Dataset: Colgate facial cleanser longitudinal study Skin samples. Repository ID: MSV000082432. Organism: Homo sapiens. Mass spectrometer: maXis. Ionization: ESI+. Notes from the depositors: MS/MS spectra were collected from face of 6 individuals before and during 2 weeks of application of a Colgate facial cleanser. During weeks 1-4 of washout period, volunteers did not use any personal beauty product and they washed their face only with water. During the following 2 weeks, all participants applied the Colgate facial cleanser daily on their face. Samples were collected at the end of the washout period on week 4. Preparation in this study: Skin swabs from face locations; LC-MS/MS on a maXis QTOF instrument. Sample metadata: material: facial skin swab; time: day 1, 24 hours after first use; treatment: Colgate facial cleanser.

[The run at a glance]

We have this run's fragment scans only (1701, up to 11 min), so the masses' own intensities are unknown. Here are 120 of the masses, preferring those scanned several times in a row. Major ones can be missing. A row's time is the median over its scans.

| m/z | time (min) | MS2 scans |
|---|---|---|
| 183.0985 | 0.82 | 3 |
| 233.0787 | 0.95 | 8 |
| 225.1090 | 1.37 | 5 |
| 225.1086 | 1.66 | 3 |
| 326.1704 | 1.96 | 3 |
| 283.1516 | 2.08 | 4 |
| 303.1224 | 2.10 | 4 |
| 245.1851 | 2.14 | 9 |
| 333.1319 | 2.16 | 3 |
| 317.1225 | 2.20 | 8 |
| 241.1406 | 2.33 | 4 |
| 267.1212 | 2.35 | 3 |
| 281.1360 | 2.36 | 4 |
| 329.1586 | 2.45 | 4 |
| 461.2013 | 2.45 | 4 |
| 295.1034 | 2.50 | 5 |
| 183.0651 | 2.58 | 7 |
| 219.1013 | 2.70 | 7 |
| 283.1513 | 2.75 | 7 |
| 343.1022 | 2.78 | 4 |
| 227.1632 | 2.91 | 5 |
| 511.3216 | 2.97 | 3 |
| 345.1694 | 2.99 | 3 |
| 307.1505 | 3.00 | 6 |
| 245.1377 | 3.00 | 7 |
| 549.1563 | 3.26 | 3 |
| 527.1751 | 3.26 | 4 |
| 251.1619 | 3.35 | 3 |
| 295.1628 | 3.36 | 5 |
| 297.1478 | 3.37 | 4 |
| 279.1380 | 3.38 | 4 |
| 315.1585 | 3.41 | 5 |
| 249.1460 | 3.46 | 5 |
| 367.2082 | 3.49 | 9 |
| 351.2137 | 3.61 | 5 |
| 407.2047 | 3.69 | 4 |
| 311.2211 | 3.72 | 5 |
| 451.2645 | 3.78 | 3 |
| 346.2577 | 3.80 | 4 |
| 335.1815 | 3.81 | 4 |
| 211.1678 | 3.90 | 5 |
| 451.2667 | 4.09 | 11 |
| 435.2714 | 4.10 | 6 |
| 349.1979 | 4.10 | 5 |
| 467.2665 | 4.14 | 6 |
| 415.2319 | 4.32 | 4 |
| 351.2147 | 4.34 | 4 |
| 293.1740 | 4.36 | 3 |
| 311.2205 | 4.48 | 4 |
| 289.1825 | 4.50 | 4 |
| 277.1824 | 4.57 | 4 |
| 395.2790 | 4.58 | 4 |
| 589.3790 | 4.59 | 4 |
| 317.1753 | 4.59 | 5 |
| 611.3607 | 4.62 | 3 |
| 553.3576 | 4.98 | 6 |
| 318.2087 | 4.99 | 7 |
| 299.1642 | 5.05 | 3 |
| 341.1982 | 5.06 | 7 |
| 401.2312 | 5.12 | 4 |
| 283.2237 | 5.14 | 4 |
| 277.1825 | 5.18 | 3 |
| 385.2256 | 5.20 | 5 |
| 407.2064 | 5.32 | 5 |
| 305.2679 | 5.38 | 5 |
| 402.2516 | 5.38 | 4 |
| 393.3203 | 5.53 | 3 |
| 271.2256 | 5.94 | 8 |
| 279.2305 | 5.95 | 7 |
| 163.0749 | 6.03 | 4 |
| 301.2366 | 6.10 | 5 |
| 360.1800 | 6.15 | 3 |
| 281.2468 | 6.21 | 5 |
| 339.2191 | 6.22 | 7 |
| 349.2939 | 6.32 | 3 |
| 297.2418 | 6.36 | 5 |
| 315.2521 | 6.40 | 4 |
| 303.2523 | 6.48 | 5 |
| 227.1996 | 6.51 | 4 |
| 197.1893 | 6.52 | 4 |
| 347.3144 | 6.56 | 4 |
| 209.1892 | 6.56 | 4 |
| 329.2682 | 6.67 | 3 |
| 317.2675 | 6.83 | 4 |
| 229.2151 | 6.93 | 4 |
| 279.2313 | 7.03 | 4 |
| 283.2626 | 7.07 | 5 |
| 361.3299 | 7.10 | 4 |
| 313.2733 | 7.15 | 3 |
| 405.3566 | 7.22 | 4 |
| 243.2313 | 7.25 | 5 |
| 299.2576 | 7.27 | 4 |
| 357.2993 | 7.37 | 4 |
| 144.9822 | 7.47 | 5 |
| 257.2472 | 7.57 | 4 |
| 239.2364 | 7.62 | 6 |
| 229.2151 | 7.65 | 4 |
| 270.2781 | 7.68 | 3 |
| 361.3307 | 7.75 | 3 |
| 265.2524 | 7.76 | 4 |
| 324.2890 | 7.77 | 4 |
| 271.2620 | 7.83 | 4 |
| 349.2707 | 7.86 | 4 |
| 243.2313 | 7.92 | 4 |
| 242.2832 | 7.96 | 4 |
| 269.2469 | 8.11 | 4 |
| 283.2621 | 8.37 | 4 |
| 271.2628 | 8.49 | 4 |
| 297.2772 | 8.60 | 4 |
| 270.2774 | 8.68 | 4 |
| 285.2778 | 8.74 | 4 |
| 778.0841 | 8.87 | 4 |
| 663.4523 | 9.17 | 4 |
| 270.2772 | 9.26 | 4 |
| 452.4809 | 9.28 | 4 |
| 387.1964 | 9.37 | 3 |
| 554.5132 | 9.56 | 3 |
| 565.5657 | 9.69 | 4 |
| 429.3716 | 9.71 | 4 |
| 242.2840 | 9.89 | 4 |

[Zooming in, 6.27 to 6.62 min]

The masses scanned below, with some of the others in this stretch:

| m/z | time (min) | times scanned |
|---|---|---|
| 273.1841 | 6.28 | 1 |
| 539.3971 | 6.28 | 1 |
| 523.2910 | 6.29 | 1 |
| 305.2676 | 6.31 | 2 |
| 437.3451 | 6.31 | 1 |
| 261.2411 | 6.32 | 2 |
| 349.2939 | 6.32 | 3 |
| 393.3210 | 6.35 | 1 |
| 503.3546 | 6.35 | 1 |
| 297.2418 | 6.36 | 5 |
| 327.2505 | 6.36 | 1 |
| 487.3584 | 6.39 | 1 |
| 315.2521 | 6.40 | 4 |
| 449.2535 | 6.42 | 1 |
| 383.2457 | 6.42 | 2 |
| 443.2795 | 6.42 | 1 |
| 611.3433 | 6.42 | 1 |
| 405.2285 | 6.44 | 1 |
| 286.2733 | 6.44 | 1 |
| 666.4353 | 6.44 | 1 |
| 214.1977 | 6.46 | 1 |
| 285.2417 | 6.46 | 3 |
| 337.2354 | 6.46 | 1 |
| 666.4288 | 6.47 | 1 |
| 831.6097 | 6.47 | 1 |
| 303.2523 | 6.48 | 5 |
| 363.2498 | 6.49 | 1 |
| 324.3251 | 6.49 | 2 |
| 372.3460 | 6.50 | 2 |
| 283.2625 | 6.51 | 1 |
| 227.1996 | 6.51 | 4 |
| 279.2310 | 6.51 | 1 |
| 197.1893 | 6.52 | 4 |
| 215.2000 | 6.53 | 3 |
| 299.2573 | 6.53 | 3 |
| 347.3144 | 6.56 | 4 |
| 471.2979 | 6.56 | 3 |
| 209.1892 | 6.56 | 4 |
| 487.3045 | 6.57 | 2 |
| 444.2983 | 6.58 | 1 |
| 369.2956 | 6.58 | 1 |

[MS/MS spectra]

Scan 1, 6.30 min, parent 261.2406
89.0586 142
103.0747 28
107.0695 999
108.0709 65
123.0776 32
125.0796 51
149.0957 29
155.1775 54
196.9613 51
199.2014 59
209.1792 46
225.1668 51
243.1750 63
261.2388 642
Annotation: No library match. Candidate ion formulas, none certain: C15H33O3+, score 0.33. Fragments with one fitting formula: 107.0695 C4H11O3+, 89.0586 C4H9O2+.

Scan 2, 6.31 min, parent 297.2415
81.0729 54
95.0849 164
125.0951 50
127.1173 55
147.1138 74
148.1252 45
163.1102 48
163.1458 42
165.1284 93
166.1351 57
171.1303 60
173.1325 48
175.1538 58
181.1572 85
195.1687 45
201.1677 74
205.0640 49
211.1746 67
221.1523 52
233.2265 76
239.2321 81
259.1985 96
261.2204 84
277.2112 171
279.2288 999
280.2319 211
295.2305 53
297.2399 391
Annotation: Composition C18H33O3+; not identified further. Estimated probability 0.99.
Peak assignments:
  297.2399 = precursor
  279.2288 = C18H31O2+ (loss of H2O)
  261.2204 = C18H29O+ (loss of 2 H2O)
  233.2265 = C17H29+ (loss of CH2O2 + H2O)
  181.1572 = C12H21O+
  163.1102 = C11H15O+
  125.0951 = C8H13O+
  95.0849 = C7H11+

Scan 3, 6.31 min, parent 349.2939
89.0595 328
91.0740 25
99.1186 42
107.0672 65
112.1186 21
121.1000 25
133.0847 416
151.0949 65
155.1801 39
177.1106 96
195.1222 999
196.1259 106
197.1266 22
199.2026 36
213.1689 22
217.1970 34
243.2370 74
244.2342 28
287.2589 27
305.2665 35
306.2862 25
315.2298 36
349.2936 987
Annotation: Ion C19H41O5+, likely [M+H]+ of C19H40O5; structure open. Estimated probability 0.95.
Possible structures for C19H40O5 [M+H]+ (probability):
  0.07 2-[2-[2-(2-undecoxyethoxy)ethoxy]ethoxy]ethanol, CCCCCCCCCCCOCCOCCOCCOCCO
  0.06 2-[2-[2-(2-undecan-2-yloxyethoxy)ethoxy]ethoxy]ethanol, CCCCCCCCCC(C)OCCOCCOCCOCCO
  0.87 not listed
Peak assignments:
  349.2936 = precursor
  195.1222 = C8H19O5+
  151.0949 = C6H15O4+

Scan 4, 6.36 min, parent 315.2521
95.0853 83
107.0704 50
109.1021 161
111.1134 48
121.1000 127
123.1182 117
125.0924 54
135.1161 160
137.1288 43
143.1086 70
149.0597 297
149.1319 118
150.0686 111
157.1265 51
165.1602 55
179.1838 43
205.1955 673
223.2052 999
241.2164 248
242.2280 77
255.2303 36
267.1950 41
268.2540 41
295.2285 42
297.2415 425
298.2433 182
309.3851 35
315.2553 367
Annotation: Ion C18H35O4+, likely [M+H]+ of C18H34O4; structure open. Estimated probability 0.92.
Peak assignments:
  315.2553 = precursor
  297.2415 = C18H33O3+ (loss of H2O)
  267.1950 = C16H27O3+
  241.2164 = C15H29O2+ (loss of C3H6O2)
  223.2052 = C15H27O+ (loss of C3H8O3)
  205.1955 = C15H25+
  149.1319 = C11H17+
  135.1161 = C10H15+
  121.1000 = C9H13+
  109.1021 = C8H13+
  107.0704 = C4H11O3+
  95.0853 = C7H11+

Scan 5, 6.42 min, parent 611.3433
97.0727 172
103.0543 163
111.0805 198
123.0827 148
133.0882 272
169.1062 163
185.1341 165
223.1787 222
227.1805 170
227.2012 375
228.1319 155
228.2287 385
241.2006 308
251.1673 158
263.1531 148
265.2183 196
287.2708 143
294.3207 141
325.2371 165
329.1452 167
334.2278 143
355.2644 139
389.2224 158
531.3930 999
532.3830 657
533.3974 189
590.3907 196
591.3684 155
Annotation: Best ion formula, uncertain: C27H56NaO11S+. A better scan would help confirm this.

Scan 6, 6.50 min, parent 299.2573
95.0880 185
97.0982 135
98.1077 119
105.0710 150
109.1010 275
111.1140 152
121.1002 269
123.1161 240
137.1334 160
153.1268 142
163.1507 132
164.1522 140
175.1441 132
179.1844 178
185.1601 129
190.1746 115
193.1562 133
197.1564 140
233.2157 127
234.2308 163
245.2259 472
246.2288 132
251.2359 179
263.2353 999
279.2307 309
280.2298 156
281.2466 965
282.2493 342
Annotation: Composition C18H35O3+; not identified further. Estimated probability 0.99.
Peak assignments:
  281.2466 = C18H33O2+ (loss of H2O)
  263.2353 = C18H31O+ (loss of 2 H2O)
  251.2359 = C17H31O+ (loss of CH4O2)
  245.2259 = C18H29+ (loss of 3 H2O)
  153.1268 = C10H17O+
  123.1161 = C9H15+
  121.1002 = C9H13+
  109.1010 = C8H13+

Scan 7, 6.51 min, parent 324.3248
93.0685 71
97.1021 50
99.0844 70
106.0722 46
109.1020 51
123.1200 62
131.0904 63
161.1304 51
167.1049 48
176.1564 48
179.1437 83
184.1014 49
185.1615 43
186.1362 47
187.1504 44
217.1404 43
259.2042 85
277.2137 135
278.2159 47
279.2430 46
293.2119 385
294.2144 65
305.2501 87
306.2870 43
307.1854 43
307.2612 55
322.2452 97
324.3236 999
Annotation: Best ion formula, uncertain: C21H42NO+. A better scan would help confirm this.

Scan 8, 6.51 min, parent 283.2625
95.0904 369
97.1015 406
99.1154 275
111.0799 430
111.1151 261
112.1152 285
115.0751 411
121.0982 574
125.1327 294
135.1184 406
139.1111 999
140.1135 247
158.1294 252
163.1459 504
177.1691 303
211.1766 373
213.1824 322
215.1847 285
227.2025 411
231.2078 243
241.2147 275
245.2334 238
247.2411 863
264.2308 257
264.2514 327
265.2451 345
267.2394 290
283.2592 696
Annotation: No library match. No confident formula. Mass differences fit 2 H2O to 247.2411, C3H6 to 241.2147. Fragments with one fitting formula: 125.1327 C9H17+, 99.1154 C7H15+, 97.1015 C7H13+.

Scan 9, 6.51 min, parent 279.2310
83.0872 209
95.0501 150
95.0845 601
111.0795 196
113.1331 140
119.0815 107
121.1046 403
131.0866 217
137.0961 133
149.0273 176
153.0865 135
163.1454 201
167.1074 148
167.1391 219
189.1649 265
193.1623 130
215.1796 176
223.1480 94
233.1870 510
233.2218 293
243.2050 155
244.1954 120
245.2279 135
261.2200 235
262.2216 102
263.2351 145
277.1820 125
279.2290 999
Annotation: Composition C18H31O2+; not identified further.

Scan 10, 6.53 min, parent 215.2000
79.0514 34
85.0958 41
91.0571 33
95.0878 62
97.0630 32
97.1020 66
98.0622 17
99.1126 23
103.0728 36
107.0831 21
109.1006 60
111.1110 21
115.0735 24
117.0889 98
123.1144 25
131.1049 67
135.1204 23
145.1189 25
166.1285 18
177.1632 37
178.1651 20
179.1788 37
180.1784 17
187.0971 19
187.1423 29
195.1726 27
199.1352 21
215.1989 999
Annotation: Ion C13H27O2+, likely [M+H]+ of C13H26O2; structure open.

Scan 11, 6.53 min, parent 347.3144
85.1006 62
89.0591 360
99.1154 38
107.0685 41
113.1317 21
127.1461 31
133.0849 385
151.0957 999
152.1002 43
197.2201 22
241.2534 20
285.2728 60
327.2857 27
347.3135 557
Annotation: Composition C20H43O4+; not identified further. Estimated probability 1.00.
Peak assignments:
  347.3135 = precursor
  151.0957 = C6H15O4+
  85.1006 = C6H13+

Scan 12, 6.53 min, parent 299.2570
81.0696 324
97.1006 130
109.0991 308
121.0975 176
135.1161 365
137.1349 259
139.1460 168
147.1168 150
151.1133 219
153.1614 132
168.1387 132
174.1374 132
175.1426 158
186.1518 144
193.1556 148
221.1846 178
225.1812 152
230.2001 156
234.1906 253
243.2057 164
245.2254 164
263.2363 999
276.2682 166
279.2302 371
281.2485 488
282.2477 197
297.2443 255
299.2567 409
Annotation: Composition C18H35O3+; not identified further.

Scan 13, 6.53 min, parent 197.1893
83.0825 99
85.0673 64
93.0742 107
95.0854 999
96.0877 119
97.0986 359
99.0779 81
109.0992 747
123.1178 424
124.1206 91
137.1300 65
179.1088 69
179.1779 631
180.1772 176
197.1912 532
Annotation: Elutes with scan 10, and the two masses fit one molecule, C13H26O2, as [M+H]+ there and [M+H-H2O]+ here. So this ion is probably C13H25O+.

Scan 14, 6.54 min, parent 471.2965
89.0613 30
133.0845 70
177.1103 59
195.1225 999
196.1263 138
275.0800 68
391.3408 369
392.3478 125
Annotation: Tentatively CCCCCCCCCCCCCCOCCOCCOCCOCCOS(=O)(=O)O or a related isomer (C22H46O8S, [M+H]+). Estimated probability 0.62. Class: Organic sulfuric acids and derivatives.
Peak assignments:
  391.3408 = C22H47O5+ (loss of SO3)
  275.0800 = C8H19O8S+
  195.1225 = C8H19O5+
  177.1103 = C8H17O4+
  133.0845 = C6H13O3+

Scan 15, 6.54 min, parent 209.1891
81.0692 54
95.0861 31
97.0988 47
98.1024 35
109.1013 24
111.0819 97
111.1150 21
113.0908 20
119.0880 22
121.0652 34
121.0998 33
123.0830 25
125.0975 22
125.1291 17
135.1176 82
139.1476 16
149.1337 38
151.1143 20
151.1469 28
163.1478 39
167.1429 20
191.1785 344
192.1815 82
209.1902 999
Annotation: Composition C14H25O+; not identified further. Estimated probability 1.00.
Peak assignments:
  209.1902 = precursor
  191.1785 = C14H23+ (loss of H2O)
  167.1429 = C11H19O+ (loss of C3H6)
  163.1478 = C12H19+ (loss of C2H6O)
  151.1469 = C11H19+ (loss of C3H6O)
  139.1476 = C10H19+ (loss of C4H6O)
  135.1176 = C10H15+ (loss of C4H10O)
  121.0998 = C9H13+ (loss of C5H12O)
  109.1013 = C8H13+
  95.0861 = C7H11+
  81.0692 = C6H9+

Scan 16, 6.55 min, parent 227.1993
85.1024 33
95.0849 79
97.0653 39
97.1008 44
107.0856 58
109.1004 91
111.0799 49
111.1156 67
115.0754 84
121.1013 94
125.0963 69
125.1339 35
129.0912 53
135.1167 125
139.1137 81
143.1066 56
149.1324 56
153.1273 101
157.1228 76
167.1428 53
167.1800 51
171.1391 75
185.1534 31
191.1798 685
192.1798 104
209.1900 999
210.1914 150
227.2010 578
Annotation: Tentatively delta-Tetradecalactone, CCCCCCCCCC1CCCC(=O)O1 or a related isomer (C14H26O2, [M+H]+). Estimated probability 0.51.
Possible structures for C14H26O2 [M+H]+ (probability):
  0.36 delta-Tetradecalactone, CCCCCCCCCC1CCCC(=O)O1
  0.07 gamma-Tetradecalactone, CCCCCCCCCCC1CCC(=O)O1
  0.04 8-heptyloxocan-2-one, CCCCCCCC1CCCCCC(=O)O1
  0.53 not listed
Peak assignments:
  227.2010 = precursor
  209.1900 = C14H25O+ (loss of H2O)
  191.1798 = C14H23+ (loss of 2 H2O)
  167.1800 = C12H23+ (loss of C2H4O2)
  167.1428 = C11H19O+ (loss of C3H8O)
  157.1228 = C9H17O2+ (loss of C5H10)
  153.1273 = C10H17O+ (loss of C4H10O)
  149.1324 = C11H17+
  143.1066 = C8H15O2+ (loss of C6H12)
  129.0912 = C7H13O2+ (loss of C7H14)
  125.0963 = C8H13O+
  121.1013 = C9H13+
  115.0754 = C6H11O2+
  111.1156 = C8H15+
  111.0799 = C7H11O+
  109.1004 = C8H13+
  107.0856 = C8H11+
  97.1008 = C7H13+
  95.0849 = C7H11+

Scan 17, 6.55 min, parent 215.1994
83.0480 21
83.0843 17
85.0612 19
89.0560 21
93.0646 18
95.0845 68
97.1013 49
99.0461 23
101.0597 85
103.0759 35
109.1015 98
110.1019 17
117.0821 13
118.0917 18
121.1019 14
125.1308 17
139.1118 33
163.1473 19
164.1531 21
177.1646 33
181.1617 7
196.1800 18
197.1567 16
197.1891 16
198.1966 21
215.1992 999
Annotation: Ion C13H27O2+, likely [M+H]+ of C13H26O2; structure open. Estimated probability 0.80.
Peak assignments:
  215.1992 = precursor
  197.1891 = C13H25O+ (loss of H2O)
  163.1473 = C12H19+
  125.1308 = C9H17+ (loss of C4H10O2)
  109.1015 = C8H13+
  103.0759 = C5H11O2+
  101.0597 = C5H9O2+
  97.1013 = C7H13+
  95.0845 = C7H11+
  83.0843 = C6H11+
  83.0480 = C5H7O+

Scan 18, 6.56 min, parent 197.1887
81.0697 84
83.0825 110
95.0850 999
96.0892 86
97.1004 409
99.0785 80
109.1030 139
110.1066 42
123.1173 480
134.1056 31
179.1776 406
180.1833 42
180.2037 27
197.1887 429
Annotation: Elutes with scan 10, and the two masses fit one molecule, C13H26O2, as [M+H]+ there and [M+H-H2O]+ here. That would make the ion C13H25O+.
Peak assignments:
  197.1887 = precursor
  179.1776 = C13H23+ (loss of H2O)
  123.1173 = C9H15+ (loss of C4H10O)
  97.1004 = C7H13+
  95.0850 = C7H11+
  81.0697 = C6H9+

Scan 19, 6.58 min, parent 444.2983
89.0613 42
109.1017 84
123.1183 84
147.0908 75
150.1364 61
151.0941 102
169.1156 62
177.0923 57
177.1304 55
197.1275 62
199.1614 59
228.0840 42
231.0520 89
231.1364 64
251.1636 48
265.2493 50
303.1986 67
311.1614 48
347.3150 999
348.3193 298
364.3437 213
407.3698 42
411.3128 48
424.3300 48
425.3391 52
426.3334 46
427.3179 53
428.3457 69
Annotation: Composition C20H46NO7S+; not identified further. Another ion of the same compound would help confirm this. Estimated probability 0.93.
Peak assignments:
  347.3150 = C20H43O4+ (loss of H3NO3S)
  231.1364 = C15H19O2+
  231.0520 = C6H15O7S+
  177.1304 = C9H21OS+
  109.1017 = C8H13+

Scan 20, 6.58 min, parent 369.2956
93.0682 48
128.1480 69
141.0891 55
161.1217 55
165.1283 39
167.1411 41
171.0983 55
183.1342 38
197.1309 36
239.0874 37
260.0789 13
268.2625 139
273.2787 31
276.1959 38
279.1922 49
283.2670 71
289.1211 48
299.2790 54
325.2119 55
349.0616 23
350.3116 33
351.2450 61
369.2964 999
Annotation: Composition C20H42NaO4+; not identified further. Another ion of the same compound would help confirm this.

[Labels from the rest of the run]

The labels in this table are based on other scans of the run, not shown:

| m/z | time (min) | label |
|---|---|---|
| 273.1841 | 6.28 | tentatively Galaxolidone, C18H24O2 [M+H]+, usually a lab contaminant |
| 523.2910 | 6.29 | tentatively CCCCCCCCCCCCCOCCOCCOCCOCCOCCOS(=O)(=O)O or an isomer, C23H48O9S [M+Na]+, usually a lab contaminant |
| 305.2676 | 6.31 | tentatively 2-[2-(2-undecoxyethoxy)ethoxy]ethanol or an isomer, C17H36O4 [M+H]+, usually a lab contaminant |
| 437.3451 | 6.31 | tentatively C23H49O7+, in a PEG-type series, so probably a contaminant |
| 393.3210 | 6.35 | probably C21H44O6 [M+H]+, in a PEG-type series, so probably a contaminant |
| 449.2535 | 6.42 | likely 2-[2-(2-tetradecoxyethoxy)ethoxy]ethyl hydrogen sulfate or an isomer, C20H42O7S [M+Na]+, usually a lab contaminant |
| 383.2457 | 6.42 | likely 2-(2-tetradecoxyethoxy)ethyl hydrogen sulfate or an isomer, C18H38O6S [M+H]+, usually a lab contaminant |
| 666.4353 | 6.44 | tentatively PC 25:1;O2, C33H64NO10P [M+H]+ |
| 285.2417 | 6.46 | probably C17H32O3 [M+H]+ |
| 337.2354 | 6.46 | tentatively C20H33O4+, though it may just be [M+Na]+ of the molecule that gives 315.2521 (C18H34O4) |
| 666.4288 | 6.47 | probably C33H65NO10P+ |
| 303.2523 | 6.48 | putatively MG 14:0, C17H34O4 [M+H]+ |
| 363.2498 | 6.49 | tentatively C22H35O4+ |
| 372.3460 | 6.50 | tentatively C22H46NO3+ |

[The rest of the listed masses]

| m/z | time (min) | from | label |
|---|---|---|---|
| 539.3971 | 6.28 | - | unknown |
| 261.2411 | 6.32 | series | probably an ethoxylated polymer, in a series with steps of C2H4O |
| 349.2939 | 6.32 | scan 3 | probably C19H40O5 [M+H]+, in a PEG-type series, so probably a contaminant |
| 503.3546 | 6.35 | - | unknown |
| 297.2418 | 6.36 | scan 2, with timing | probably [M+H-H2O]+ of the molecule that gives 315.2521 (C18H34O4) |
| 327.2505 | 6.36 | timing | probably [M+Na]+ of the molecule that gives 305.2676 (tentatively 2-[2-(2-undecoxyethoxy)ethoxy]ethanol or an isomer), usually a lab contaminant |
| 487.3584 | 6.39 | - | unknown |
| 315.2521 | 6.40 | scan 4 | probably C18H34O4 [M+H]+ |
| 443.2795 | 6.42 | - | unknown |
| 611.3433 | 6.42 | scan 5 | tentatively C27H56NaO11S+ |
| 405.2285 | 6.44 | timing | probably [M+Na]+ of the molecule that gives 383.2457 (C18H38O6S), usually a lab contaminant |
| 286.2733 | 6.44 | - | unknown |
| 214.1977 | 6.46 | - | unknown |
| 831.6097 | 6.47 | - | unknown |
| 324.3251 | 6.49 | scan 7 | tentatively C21H42NO+ |
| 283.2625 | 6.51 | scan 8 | unknown |
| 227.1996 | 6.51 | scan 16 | tentatively delta-Tetradecalactone or an isomer, C14H26O2 [M+H]+ |
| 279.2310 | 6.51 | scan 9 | probably C18H31O2+ |
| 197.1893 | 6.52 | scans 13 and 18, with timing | probably [M+H-H2O]+ of the molecule that gives 215.2000 (C13H26O2) |
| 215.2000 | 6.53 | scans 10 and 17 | probably C13H26O2 [M+H]+ |
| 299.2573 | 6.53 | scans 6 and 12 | C18H35O3+ |
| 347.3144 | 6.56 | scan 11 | C20H43O4+ |
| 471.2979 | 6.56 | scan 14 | tentatively CCCCCCCCCCCCCCOCCOCCOCCOCCOS(=O)(=O)O or an isomer, C22H46O8S [M+H]+, usually a lab contaminant |
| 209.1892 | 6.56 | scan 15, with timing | probably [M+H-H2O]+ of the molecule that gives 227.1996 (tentatively delta-Tetradecalactone or an isomer) |
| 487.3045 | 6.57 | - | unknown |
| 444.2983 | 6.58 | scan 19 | probably C20H46NO7S+ |
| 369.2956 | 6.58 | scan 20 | probably C20H42NaO4+ |

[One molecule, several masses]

- At 6.31 min, 2 masses probably come from one molecule, tentatively 2-[2-(2-undecoxyethoxy)ethoxy]ethanol or an isomer (C17H36O4), usually a lab contaminant: 305.2676 [M+H]+ and 327.2505 [M+Na]+.
- At 6.40 min, 2 masses probably come from one molecule, C18H34O4: 315.2521 [M+H]+ and 297.2418 [M+H-H2O]+.
- At 6.42 min, 2 masses probably come from one molecule, likely 2-(2-tetradecoxyethoxy)ethyl hydrogen sulfate or an isomer (C18H38O6S), usually a lab contaminant: 383.2457 [M+H]+ and 405.2285 [M+Na]+.
- At 6.51 min, 2 masses probably come from one molecule, tentatively delta-Tetradecalactone or an isomer (C14H26O2): 227.1996 [M+H]+ and 209.1892 [M+H-H2O]+.
- At 6.53 min, 2 masses probably come from one molecule, C13H26O2: 215.2000 [M+H]+ and 197.1893 [M+H-H2O]+.